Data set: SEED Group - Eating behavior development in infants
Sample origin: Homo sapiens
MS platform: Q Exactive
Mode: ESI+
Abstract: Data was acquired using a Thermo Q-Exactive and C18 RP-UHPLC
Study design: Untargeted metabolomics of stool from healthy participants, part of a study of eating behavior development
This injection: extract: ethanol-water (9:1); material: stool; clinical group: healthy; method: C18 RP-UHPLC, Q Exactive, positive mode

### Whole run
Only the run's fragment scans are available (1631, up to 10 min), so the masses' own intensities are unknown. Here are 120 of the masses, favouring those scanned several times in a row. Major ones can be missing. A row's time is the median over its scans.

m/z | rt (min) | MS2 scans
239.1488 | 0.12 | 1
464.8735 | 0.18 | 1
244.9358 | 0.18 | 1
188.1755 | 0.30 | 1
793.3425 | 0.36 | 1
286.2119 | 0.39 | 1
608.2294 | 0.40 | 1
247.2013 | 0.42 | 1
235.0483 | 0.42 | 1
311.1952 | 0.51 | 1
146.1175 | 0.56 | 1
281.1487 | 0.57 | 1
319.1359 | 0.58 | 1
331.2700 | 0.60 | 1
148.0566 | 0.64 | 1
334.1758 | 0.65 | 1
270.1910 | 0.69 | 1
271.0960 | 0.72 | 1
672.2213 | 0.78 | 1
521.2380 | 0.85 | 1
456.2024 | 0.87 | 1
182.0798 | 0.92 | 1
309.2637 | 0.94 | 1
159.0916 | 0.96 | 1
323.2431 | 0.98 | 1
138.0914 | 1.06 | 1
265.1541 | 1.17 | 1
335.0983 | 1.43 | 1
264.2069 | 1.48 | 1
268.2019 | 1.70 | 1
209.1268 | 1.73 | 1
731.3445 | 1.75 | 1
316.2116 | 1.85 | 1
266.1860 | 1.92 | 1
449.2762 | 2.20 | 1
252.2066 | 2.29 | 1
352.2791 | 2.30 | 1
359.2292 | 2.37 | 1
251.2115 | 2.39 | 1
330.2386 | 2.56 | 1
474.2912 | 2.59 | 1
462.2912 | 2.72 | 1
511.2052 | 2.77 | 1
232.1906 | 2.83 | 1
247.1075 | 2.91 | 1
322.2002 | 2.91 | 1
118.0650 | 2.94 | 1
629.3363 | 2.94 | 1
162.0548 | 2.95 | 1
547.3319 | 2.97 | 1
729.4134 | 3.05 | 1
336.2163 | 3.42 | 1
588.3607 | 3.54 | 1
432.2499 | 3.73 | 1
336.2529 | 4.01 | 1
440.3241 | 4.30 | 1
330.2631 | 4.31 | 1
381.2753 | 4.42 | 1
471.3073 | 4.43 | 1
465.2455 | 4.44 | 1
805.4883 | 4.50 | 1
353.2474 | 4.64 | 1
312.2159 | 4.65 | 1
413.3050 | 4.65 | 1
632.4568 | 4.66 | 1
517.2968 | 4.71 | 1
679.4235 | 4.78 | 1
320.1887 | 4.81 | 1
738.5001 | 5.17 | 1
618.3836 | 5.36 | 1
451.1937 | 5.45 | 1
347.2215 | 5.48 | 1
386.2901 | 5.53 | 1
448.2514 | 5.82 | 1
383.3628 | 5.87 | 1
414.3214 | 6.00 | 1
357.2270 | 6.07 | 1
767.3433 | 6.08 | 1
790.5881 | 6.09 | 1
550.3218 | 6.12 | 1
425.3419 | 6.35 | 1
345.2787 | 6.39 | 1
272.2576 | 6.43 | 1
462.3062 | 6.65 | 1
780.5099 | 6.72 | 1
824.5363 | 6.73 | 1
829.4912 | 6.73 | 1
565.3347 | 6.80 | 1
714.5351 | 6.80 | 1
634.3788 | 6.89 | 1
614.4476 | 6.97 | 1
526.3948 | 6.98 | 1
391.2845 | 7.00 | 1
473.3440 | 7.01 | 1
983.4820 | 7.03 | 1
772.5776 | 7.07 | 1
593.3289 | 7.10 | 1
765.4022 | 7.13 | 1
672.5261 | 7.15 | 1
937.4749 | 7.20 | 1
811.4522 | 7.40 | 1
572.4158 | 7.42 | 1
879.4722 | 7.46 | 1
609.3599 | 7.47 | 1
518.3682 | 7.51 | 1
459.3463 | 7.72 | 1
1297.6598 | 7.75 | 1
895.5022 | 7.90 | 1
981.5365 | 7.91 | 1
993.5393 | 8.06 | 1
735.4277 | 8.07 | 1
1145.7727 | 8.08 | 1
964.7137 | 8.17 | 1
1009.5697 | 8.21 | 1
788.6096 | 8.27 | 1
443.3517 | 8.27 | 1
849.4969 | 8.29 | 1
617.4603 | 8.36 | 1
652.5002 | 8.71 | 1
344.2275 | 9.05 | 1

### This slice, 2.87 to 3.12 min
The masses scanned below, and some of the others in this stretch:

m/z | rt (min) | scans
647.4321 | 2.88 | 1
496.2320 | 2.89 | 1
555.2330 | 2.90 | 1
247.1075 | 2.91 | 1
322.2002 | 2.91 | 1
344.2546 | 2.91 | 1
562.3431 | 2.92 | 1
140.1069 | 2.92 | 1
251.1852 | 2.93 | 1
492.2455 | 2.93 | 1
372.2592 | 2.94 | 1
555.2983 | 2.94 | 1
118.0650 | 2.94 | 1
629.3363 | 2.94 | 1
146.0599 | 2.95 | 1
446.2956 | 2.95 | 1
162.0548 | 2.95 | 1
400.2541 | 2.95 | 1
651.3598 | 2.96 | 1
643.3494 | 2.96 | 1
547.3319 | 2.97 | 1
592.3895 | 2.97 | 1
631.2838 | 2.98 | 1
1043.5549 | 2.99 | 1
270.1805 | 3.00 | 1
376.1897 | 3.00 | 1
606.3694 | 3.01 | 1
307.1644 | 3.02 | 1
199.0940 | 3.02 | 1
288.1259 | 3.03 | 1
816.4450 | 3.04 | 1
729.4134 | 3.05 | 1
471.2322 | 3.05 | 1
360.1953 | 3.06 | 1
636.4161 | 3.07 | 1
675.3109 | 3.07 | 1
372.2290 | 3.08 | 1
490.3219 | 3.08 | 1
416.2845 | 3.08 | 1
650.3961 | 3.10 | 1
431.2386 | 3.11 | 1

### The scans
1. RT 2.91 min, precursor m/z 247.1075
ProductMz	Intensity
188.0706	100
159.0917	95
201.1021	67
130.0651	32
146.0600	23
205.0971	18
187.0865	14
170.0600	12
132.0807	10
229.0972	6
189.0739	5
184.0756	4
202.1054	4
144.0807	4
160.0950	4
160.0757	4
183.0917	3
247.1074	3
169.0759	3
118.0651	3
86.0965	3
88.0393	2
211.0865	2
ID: Neutral formula C13H14N2O3 ([M+H]+); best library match N-Acetyltryptophan, SMILES CC(=O)NC(Cc1c[nH]c2ccccc12)C(=O)O. Class: Organic acids and derivatives > Carboxylic acids and derivatives.
Peak assignments:
  88.0393: C3H6NO2+
  118.0651: C8H8N+ (*c1c[nH]c2ccccc12)
  130.0651: C9H8N+ indolylmethyl (quinolinium)
  132.0807: C9H10N+ (*Cc1c[nH]c2ccccc12)
  144.0807: C10H10N+
  146.0600: C9H8NO+
  159.0917: C10H11N2+ tryptophan immonium
  160.0757: C10H10NO+
  169.0759: C11H9N2+
  170.0600: C11H8NO+
  183.0917: C12H11N2+
  184.0756: C12H10NO+
  187.0865: C11H11N2O+
  188.0706: C11H10NO2+ (*C(Cc1c[nH]c2ccccc12)C(=O)O)
  201.1021: C12H13N2O+
  205.0971: C11H13N2O2+
  211.0865: C13H11N2O+
  229.0972: C13H13N2O2+
  247.1074: C13H15N2O3+ precursor

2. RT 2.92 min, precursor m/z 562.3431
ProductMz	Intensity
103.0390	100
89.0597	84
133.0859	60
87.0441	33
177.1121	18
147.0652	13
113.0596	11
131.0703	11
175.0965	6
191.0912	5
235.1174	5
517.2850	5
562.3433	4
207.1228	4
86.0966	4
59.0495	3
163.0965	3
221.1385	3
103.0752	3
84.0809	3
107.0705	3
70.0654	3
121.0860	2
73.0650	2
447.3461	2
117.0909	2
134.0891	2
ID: C24H52NO13+; most likely C24H48O13 as [M+NH4]+. No structure assigned. Class: Carboxylic acids and derivatives.
Peak assignments:
  87.0441: C4H7O2+
  89.0597: C4H9O2+
  103.0390: C4H7O3+
  113.0596: C6H9O2+
  131.0703: C6H11O3+
  147.0652: C6H11O4+
  175.0965: C8H15O4+
  177.1121: C8H17O4+
  191.0912: C8H15O5+
  207.1228: C9H19O5+
  235.1174: C10H19O6+
  517.2850: C22H45O13+
  562.3433: C24H52NO13+ precursor
Ranked candidates for C24H48O13 [M+NH4]+:
  CCOC(=O)COCCOCCOCCOCCOCCOCCOCCOCCOCCOCCO (in silico), p=0.19
  COC(=O)CCOCCOCCOCCOCCOCCOCCOCCOCCOCCOCCO, p=0.03
  none of these, p=0.78

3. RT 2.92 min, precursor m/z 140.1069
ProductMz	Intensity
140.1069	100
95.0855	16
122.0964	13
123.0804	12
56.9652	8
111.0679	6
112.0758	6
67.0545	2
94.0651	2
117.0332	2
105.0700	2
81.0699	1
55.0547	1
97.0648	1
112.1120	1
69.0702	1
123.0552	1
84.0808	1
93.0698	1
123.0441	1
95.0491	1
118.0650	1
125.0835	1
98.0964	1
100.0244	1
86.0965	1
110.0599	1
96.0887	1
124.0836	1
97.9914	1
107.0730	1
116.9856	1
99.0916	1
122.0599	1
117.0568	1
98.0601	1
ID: Composition C8H14NO+; not identified further.
Peak assignments:
  55.0547: C4H7+
  67.0545: C5H7+
  69.0702: C5H9+
  81.0699: C6H9+
  84.0808: C5H10N+
  86.0965: C5H12N+
  93.0698: C7H9+
  94.0651: C6H8N+
  95.0491: C6H7O+
  95.0855: C7H11+
  97.0648: C6H9O+
  98.0964: C6H12N+
  105.0700: C8H9+
  110.0599: C6H8NO+
  112.0758: C6H10NO+
  112.1120: C7H14N+
  122.0964: C8H12N+
  123.0804: C8H11O+
  140.1069: C8H14NO+ precursor

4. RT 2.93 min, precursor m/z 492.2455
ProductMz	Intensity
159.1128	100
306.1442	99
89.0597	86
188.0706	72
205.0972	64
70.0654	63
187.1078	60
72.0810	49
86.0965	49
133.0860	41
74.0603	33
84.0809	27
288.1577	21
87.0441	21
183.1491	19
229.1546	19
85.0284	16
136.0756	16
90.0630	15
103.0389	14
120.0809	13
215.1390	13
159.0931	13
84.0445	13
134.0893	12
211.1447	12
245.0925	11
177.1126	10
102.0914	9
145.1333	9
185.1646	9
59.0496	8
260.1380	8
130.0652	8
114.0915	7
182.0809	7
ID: C23H34N5O7+; most likely C23H33N5O7 as [M+H]+. No structure assigned.
Peak assignments:
  59.0496: C3H7O+
  70.0654: C4H8N+
  72.0810: C4H10N+
  74.0603: C3H8NO+
  84.0445: C4H6NO+
  84.0809: C5H10N+
  85.0284: C4H5O2+
  86.0965: C5H12N+
  87.0441: C4H7O2+
  89.0597: C4H9O2+
  102.0914: C5H12NO+
  103.0389: C4H7O3+
  114.0915: C6H12NO+
  120.0809: C8H10N+
  130.0652: C9H8N+
  136.0756: C8H10NO+
  145.1333: C7H17N2O+
  159.1128: C7H15N2O2+
  182.0809: C9H12NO3+
  183.1491: C10H19N2O+
  185.1646: C10H21N2O+
  187.1078: C8H15N2O3+
  188.0706: C11H10NO2+
  205.0972: C11H13N2O2+
  211.1447: C11H19N2O2+
  215.1390: C10H19N2O3+
  229.1546: C11H21N2O3+
  245.0925: C13H13N2O3+
  260.1380: C14H18N3O2+
  306.1442: C15H20N3O4+
Ranked candidates for C23H33N5O7 [M+H]+:
  CC(C)C(NC(=O)C(N)CO)C(=O)NC(C(=O)NC(Cc1c[nH]c2ccccc12)C(=O)O)C(C)O (in silico), p=0.15
  none of these, p=0.85

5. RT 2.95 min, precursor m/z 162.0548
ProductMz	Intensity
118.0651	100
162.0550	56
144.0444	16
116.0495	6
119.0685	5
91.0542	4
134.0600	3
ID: C9H7NO2, seen as [M+H]+. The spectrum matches Indole-3-carboxylic acid, O=C(O)c1c[nH]c2ccccc12 (MSI level 2). Belongs to Indoles and derivatives.
Peak assignments:
  91.0542: C7H7+
  116.0495: C8H6N+
  118.0651: C8H8N+
  134.0600: C8H8NO+
  144.0444: C9H6NO+
  162.0550: C9H8NO2+ precursor

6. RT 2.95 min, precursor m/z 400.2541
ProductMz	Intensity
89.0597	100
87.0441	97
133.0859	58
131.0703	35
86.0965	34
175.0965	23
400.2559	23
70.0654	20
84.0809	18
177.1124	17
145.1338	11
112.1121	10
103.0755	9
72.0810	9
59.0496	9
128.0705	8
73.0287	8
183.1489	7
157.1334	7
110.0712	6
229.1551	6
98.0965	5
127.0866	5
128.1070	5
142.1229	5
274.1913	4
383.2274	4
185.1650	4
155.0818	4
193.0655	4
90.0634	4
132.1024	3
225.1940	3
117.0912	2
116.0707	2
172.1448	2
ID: Composition C17H38NO9+; not identified further.
Peak assignments:
  59.0496: C3H7O+
  73.0287: C3H5O2+
  87.0441: C4H7O2+
  89.0597: C4H9O2+
  103.0755: C5H11O2+
  131.0703: C6H11O3+
  175.0965: C8H15O4+
  177.1124: C8H17O4+
  383.2274: C17H35O9+
  400.2559: C17H38NO9+ precursor

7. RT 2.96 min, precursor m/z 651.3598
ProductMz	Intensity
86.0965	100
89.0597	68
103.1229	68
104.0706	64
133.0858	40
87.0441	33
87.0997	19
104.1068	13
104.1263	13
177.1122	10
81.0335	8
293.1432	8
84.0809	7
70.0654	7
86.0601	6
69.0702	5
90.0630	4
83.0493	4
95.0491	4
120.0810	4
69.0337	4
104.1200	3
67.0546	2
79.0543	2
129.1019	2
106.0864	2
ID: Fragments with one fitting formula: 104.1068 C5H14NO+, 104.0706 C4H10NO2+, 103.1229 C5H15N2+, 89.0597 C4H9O2+, 87.0441 C4H7O2+, 86.0965 C5H12N+, 86.0601 C4H8NO+, 84.0809 C5H10N+, 70.0654 C4H8N+.

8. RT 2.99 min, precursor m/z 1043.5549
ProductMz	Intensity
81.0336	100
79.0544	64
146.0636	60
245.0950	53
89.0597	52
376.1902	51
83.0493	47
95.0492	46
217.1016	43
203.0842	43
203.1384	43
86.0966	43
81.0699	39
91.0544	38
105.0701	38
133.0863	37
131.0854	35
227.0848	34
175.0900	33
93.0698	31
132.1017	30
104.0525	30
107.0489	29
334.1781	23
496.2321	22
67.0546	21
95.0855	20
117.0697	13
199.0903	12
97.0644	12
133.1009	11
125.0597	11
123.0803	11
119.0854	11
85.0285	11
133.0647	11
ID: Fragments with one fitting formula: 131.0854 C10H11+, 119.0854 C9H11+, 117.0697 C9H9+, 105.0701 C8H9+, 95.0855 C7H11+, 95.0492 C6H7O+, 93.0698 C7H9+, 91.0544 C7H7+, 89.0597 C4H9O2+, 86.0966 C5H12N+, 85.0285 C4H5O2+, 83.0493 C5H7O+, 81.0699 C6H9+, 81.0336 C5H5O+, 79.0544 C6H7+, 67.0546 C5H7+.

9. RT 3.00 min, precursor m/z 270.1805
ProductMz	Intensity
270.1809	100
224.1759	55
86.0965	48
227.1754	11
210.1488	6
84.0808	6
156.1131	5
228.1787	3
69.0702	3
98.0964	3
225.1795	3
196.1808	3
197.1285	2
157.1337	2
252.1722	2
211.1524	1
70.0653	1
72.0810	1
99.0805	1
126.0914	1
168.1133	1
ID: C13H24N3O3+; most likely C13H23N3O3 as [M+H]+. No structure assigned. Class: Carboxylic acids and derivatives.
Peak assignments:
  69.0702: C5H9+
  84.0808: C5H10N+
  86.0965: C5H12N+
  98.0964: C6H12N+
  156.1131: C7H14N3O+
  196.1808: C11H22N3+
  197.1285: C10H17N2O2+
  210.1488: C12H20NO2+
  224.1759: C12H22N3O+
  227.1754: C12H23N2O2+
  270.1809: C13H24N3O3+ precursor

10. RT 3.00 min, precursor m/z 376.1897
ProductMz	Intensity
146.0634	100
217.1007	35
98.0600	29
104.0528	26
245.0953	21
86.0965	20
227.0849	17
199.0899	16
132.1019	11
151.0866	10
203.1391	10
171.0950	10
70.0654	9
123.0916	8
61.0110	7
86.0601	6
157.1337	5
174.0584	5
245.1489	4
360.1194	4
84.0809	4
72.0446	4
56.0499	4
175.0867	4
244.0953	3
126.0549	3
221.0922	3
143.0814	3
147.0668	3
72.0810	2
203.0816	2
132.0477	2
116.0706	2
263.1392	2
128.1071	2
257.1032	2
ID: C16H30N3O5S+; most likely C16H29N3O5S as [M+H]+. No structure assigned.
Peak assignments:
  61.0110: C2H5S+
  70.0654: C4H8N+
  84.0809: C5H10N+
  86.0601: C4H8NO+
  86.0965: C5H12N+
  98.0600: C5H8NO+
  104.0528: C4H10NS+
  123.0916: C7H11N2+
  132.1019: C6H14NO2+
  146.0634: C6H12NOS+
  151.0866: C8H11N2O+
  157.1337: C8H17N2O+
  171.0950: C8H15N2S+
  174.0584: C7H12NO2S+
  199.0899: C9H15N2OS+
  203.1391: C9H19N2O3+
  217.1007: C9H17N2O2S+
  227.0849: C10H15N2O2S+
  245.0953: C10H17N2O3S+
  245.1489: C11H21N2O4+
Ranked candidates for C16H29N3O5S [M+H]+:
  CSCCC(NC(C)=O)C(=O)NC(C)C(=O)NC(CC(C)C)C(=O)O (in silico), p=0.07
  CCC(C)C(NC(=O)C(C)NC(=O)C(CCSC)NC(C)=O)C(=O)O (in silico), p=0.04
  none of these, p=0.89

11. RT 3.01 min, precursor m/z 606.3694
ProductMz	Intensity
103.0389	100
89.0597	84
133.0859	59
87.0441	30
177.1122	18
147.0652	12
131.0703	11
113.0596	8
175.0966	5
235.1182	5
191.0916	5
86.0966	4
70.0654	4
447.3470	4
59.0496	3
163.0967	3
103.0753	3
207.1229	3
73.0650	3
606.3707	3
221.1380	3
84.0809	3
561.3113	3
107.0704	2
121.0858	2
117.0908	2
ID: C26H56NO14+; most likely C26H52O14 as [M+NH4]+. No structure assigned.
Peak assignments:
  87.0441: C4H7O2+
  89.0597: C4H9O2+
  103.0389: C4H7O3+
  113.0596: C6H9O2+
  131.0703: C6H11O3+
  147.0652: C6H11O4+
  175.0966: C8H15O4+
  177.1122: C8H17O4+
  191.0916: C8H15O5+
  235.1182: C10H19O6+
  606.3707: C26H56NO14+ precursor
Ranked candidates for C26H52O14 [M+NH4]+:
  CCOC(=O)COCCOCCOCCOCCOCCOCCOCCOCCOCCOCCOCCO (in silico), p=0.11
  COC(=O)CCOCCOCCOCCOCCOCCOCCOCCOCCOCCOCCOCCO, p=0.06
  none of these, p=0.83

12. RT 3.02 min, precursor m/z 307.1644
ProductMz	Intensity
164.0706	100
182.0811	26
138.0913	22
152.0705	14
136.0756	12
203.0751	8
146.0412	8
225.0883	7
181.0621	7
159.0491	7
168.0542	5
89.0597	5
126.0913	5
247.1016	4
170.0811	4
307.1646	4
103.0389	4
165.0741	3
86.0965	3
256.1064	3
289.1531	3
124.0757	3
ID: Composition C16H23N2O4+; not identified further.
Peak assignments:
  126.0913: C7H12NO+
  136.0756: C8H10NO+
  138.0913: C8H12NO+
  152.0705: C8H10NO2+
  164.0706: C9H10NO2+
  170.0811: C8H12NO3+
  182.0811: C9H12NO3+
  307.1646: C16H23N2O4+ precursor

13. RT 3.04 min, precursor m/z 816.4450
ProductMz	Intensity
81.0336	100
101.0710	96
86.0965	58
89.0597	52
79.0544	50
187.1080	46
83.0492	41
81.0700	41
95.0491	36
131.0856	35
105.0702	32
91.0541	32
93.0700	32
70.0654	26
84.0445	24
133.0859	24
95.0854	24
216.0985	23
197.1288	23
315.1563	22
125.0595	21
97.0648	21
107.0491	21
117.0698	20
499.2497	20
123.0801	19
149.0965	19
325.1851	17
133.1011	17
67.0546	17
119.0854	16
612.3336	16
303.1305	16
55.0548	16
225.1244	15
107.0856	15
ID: Fragments with one fitting formula: 149.0965 C10H13O+, 131.0856 C10H11+, 119.0854 C9H11+, 117.0698 C9H9+, 107.0856 C8H11+, 105.0702 C8H9+, 101.0710 C4H9N2O+, 95.0854 C7H11+, 93.0700 C7H9+, 91.0541 C7H7+, 89.0597 C4H9O2+, 86.0965 C5H12N+, 84.0445 C4H6NO+, 83.0492 C5H7O+, 81.0700 C6H9+, 81.0336 C5H5O+, 79.0544 C6H7+, 70.0654 C4H8N+, 67.0546 C5H7+, 55.0548 C4H7+.

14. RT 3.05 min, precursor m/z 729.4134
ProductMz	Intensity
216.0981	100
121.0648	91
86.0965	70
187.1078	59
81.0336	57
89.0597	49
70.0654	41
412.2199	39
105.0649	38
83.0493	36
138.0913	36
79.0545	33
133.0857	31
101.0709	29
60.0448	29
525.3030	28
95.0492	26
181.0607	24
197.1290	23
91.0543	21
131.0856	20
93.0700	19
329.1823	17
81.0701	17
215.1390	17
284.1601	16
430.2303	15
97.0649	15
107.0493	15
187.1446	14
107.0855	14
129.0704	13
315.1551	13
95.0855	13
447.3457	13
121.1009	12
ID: Fragments with one fitting formula: 131.0856 C10H11+, 129.0704 C10H9+, 121.0648 C8H9O+, 107.0855 C8H11+, 107.0493 C7H7O+, 101.0709 C4H9N2O+, 97.0649 C6H9O+, 95.0855 C7H11+, 95.0492 C6H7O+, 93.0700 C7H9+, 91.0543 C7H7+, 89.0597 C4H9O2+, 86.0965 C5H12N+, 83.0493 C5H7O+, 81.0701 C6H9+, 81.0336 C5H5O+, 79.0545 C6H7+, 70.0654 C4H8N+, 60.0448 C2H6NO+.

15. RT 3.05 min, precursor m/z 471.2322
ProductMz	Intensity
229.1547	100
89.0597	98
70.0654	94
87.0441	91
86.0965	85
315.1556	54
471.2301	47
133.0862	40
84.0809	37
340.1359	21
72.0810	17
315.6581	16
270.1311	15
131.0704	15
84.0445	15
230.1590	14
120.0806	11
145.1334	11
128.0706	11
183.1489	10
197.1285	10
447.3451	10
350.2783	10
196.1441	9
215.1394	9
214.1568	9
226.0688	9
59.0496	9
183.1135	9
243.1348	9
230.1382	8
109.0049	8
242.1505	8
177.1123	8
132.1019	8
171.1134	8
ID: Candidate ion formulas, none certain: C22H35N2O9+ 0.17. Fragments with one fitting formula: 131.0704 C6H11O3+, 120.0806 C8H10N+, 89.0597 C4H9O2+, 87.0441 C4H7O2+, 86.0965 C5H12N+, 84.0809 C5H10N+, 84.0445 C4H6NO+, 72.0810 C4H10N+, 70.0654 C4H8N+, 59.0496 C3H7O+.

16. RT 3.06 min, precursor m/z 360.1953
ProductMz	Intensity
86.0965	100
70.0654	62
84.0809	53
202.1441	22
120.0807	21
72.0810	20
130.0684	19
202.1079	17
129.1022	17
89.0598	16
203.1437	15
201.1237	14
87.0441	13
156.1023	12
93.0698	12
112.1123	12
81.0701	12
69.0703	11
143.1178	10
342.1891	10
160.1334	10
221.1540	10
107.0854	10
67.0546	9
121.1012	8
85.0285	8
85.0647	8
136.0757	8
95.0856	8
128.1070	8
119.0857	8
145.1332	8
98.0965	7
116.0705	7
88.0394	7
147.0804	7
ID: Candidate ion formulas, none certain: C24H26NO2+ 0.47; C16H30N3O4S+ 0.13. Fragments with one fitting formula: 160.1334 C8H18NO2+, 156.1023 C8H14NO2+, 136.0757 C8H10NO+, 120.0807 C8H10N+, 119.0857 C9H11+, 116.0705 C5H10NO2+, 112.1123 C7H14N+, 107.0854 C8H11+, 98.0965 C6H12N+, 95.0856 C7H11+, 93.0698 C7H9+, 89.0598 C4H9O2+, 88.0394 C3H6NO2+, 87.0441 C4H7O2+, 86.0965 C5H12N+, 85.0285 C4H5O2+, 84.0809 C5H10N+, 81.0701 C6H9+, 72.0810 C4H10N+, 70.0654 C4H8N+, 69.0703 C5H9+, 67.0546 C5H7+.

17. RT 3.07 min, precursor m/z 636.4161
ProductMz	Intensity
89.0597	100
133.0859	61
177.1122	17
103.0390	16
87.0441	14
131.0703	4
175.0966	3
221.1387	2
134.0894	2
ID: C28H62NO14+; most likely C28H58O14 as [M+NH4]+. No structure assigned. Class: Organooxygen compounds.
Peak assignments:
  87.0441: C4H7O2+
  89.0597: C4H9O2+
  103.0390: C4H7O3+
  131.0703: C6H11O3+
  177.1122: C8H17O4+
Ranked candidates for C28H58O14 [M+NH4]+:
  CCOCCOCCOCCOCCOCCOCCOCCOCCOCCOCCOCCOCCOCCO, p=0.19
  OCCOCCOCCOCCOCCOCCOCCCCOCCOCCOCCOCCOCCOCCO (in silico), p=0.13
  none of these, p=0.68

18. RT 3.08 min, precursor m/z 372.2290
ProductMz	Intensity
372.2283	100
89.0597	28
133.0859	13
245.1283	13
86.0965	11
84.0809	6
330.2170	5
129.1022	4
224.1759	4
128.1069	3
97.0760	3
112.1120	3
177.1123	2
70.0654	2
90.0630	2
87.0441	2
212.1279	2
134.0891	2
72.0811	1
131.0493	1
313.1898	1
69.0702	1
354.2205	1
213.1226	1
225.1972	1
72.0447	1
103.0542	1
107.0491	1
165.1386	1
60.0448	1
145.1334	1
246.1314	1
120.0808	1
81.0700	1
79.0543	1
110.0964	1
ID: Fragments with one fitting formula: 112.1120 C7H14N+, 97.0760 C5H9N2+, 89.0597 C4H9O2+, 87.0441 C4H7O2+, 86.0965 C5H12N+, 84.0809 C5H10N+, 70.0654 C4H8N+.

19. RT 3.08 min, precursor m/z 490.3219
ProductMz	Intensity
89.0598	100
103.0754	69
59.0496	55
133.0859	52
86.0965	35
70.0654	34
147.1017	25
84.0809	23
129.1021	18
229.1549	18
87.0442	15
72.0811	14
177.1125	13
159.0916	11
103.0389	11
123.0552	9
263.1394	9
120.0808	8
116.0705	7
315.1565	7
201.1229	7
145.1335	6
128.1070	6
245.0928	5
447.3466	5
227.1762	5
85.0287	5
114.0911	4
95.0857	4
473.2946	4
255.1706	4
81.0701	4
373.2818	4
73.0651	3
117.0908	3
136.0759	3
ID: Composition C21H48NO11+; not identified further. Class: Organooxygen compounds.
Peak assignments:
  59.0496: C3H7O+
  85.0287: C4H5O2+
  87.0442: C4H7O2+
  89.0598: C4H9O2+
  95.0857: C7H11+
  103.0389: C4H7O3+
  103.0754: C5H11O2+
  147.1017: C7H15O3+
  177.1125: C8H17O4+

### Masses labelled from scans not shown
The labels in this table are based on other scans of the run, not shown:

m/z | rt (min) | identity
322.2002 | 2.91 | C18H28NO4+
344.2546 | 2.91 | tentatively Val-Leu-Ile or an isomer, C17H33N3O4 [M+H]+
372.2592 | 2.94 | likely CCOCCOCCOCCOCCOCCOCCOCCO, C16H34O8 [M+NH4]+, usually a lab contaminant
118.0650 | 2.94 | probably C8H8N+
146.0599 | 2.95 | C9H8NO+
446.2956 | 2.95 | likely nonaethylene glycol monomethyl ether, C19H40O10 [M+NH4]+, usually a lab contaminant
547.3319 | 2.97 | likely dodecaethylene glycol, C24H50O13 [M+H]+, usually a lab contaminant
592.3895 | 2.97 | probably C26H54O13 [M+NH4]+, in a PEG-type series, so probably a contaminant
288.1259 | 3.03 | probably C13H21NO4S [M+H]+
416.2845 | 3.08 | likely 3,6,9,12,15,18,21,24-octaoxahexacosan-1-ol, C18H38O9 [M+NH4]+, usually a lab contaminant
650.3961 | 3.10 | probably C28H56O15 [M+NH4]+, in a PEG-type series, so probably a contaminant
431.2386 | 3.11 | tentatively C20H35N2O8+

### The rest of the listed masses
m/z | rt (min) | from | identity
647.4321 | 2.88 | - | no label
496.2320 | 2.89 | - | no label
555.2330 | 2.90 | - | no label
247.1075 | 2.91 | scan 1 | putatively N-Acetyltryptophan, C13H14N2O3 [M+H]+
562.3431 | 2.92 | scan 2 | probably C24H48O13 [M+NH4]+, in a PEG-type series, so probably a contaminant
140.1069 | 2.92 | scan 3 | C8H14NO+
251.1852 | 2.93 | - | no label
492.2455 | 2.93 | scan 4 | probably C23H33N5O7 [M+H]+
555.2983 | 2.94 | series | likely an ethoxylated polymer, one of a series 44.026 Da apart in neutral mass
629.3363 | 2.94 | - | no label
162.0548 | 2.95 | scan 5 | putatively Indole-3-carboxylic acid, C9H7NO2 [M+H]+
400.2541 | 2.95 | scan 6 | C17H38NO9+
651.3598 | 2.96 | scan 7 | no label
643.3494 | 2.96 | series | likely an ethoxylated polymer, one of a series 44.026 Da apart in neutral mass
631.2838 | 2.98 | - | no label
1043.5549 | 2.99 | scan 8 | no label
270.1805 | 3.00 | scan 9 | probably C13H23N3O3 [M+H]+
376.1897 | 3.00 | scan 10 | probably C16H29N3O5S [M+H]+
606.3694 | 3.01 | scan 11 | probably C26H52O14 [M+NH4]+, in a PEG-type series, so probably a contaminant
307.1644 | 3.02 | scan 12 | C16H23N2O4+
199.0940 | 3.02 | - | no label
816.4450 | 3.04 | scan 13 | no label
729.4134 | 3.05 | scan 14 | no label
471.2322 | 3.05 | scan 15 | no label
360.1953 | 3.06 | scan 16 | no label
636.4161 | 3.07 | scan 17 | probably C28H58O14 [M+NH4]+, in a PEG-type series, so probably a contaminant
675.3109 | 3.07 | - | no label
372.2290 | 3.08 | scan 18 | no label
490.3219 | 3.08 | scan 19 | C21H48NO11+, in a PEG-type series, so probably a contaminant